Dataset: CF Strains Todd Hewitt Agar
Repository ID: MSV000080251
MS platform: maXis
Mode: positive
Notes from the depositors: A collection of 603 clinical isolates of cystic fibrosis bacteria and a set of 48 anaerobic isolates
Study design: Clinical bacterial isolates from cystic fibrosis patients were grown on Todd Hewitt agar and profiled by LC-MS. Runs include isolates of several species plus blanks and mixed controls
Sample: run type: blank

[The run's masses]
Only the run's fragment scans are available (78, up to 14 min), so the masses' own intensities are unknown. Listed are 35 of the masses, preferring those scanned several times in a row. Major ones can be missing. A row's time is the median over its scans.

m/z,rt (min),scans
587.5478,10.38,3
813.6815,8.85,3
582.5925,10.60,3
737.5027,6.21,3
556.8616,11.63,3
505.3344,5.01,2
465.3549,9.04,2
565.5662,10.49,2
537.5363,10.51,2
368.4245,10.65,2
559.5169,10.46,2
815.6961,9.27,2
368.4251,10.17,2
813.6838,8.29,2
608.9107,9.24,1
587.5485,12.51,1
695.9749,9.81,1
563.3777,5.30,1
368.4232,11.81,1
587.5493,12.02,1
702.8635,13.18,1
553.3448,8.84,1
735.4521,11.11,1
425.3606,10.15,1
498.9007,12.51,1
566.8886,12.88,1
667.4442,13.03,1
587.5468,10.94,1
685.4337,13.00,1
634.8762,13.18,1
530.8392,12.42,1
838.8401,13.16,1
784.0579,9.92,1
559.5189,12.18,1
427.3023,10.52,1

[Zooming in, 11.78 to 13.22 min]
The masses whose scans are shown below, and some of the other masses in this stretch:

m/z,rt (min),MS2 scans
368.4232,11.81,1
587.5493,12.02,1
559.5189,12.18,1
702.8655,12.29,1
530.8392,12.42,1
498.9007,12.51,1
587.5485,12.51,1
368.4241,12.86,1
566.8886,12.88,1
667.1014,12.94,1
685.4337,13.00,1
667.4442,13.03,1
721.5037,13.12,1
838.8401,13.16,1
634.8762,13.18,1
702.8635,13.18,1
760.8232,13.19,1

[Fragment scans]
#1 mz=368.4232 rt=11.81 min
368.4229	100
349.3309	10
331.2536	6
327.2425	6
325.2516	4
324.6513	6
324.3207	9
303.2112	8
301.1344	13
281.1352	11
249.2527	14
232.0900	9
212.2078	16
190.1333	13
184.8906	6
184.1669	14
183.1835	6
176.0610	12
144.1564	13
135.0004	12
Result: Tentative composition C25H54N+. A better scan would help confirm this.

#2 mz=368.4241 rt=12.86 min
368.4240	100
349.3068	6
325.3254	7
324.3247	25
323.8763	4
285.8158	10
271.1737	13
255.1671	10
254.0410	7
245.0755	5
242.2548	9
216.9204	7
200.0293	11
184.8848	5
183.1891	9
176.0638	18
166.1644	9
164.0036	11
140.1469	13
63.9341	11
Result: Tentative composition C25H54N+. A better scan would help confirm this. Much of the strong signal is not assigned to this ion.

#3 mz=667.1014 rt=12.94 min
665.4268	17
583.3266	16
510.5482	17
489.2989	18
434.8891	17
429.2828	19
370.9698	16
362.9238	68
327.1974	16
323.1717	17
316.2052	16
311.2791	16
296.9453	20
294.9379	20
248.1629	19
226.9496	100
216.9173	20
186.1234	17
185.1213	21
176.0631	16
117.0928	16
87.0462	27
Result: Candidate ion formulas, none certain: C20H30N4NaO16P2+ 0.64. If right, neutral C20H30N4O16P2, [M+Na]+.

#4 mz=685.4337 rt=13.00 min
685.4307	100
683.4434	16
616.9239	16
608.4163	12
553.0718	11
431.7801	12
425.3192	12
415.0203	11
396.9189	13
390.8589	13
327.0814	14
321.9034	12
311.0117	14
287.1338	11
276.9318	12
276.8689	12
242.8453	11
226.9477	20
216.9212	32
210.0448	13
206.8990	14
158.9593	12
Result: The ion is C42H63NaO4P+. Another ion of the same compound would help confirm this. Much of the strong signal is not assigned to this ion.

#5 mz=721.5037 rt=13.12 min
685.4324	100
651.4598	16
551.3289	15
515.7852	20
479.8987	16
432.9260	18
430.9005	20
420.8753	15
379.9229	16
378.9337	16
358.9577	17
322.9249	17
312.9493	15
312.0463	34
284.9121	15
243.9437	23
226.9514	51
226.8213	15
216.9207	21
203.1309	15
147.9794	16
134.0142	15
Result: Tentative composition C38H74O10P+. A better scan would help confirm this. Much of the strong signal is not assigned to this ion.

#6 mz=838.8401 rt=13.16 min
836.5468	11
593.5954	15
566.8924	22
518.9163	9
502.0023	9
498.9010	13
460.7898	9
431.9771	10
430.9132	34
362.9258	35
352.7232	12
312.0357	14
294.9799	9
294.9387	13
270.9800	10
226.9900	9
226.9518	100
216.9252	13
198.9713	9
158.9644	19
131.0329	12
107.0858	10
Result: Reads as salt cluster ion. A better scan would help confirm this.

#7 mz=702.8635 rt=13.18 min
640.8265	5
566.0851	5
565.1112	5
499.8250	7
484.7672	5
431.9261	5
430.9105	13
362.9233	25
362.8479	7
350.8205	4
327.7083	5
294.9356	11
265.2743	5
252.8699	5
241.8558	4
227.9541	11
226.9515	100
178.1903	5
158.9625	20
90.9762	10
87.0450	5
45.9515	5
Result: Reads as salt cluster ion. A better scan would help confirm this.

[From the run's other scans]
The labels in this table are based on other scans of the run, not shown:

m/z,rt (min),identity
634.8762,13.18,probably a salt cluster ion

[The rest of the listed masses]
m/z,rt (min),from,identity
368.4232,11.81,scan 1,tentatively C25H54N+
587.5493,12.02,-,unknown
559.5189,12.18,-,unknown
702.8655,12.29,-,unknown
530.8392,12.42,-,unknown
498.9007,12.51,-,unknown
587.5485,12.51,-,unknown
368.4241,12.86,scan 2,tentatively C25H54N+ (the spectrum may be mixed)
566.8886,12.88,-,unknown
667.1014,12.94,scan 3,unknown
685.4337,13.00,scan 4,probably C42H63NaO4P+ (the spectrum may be mixed)
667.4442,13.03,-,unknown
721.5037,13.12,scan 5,tentatively C38H74O10P+ (the spectrum may be mixed)
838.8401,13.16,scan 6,probably a salt cluster ion
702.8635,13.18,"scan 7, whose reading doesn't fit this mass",unknown
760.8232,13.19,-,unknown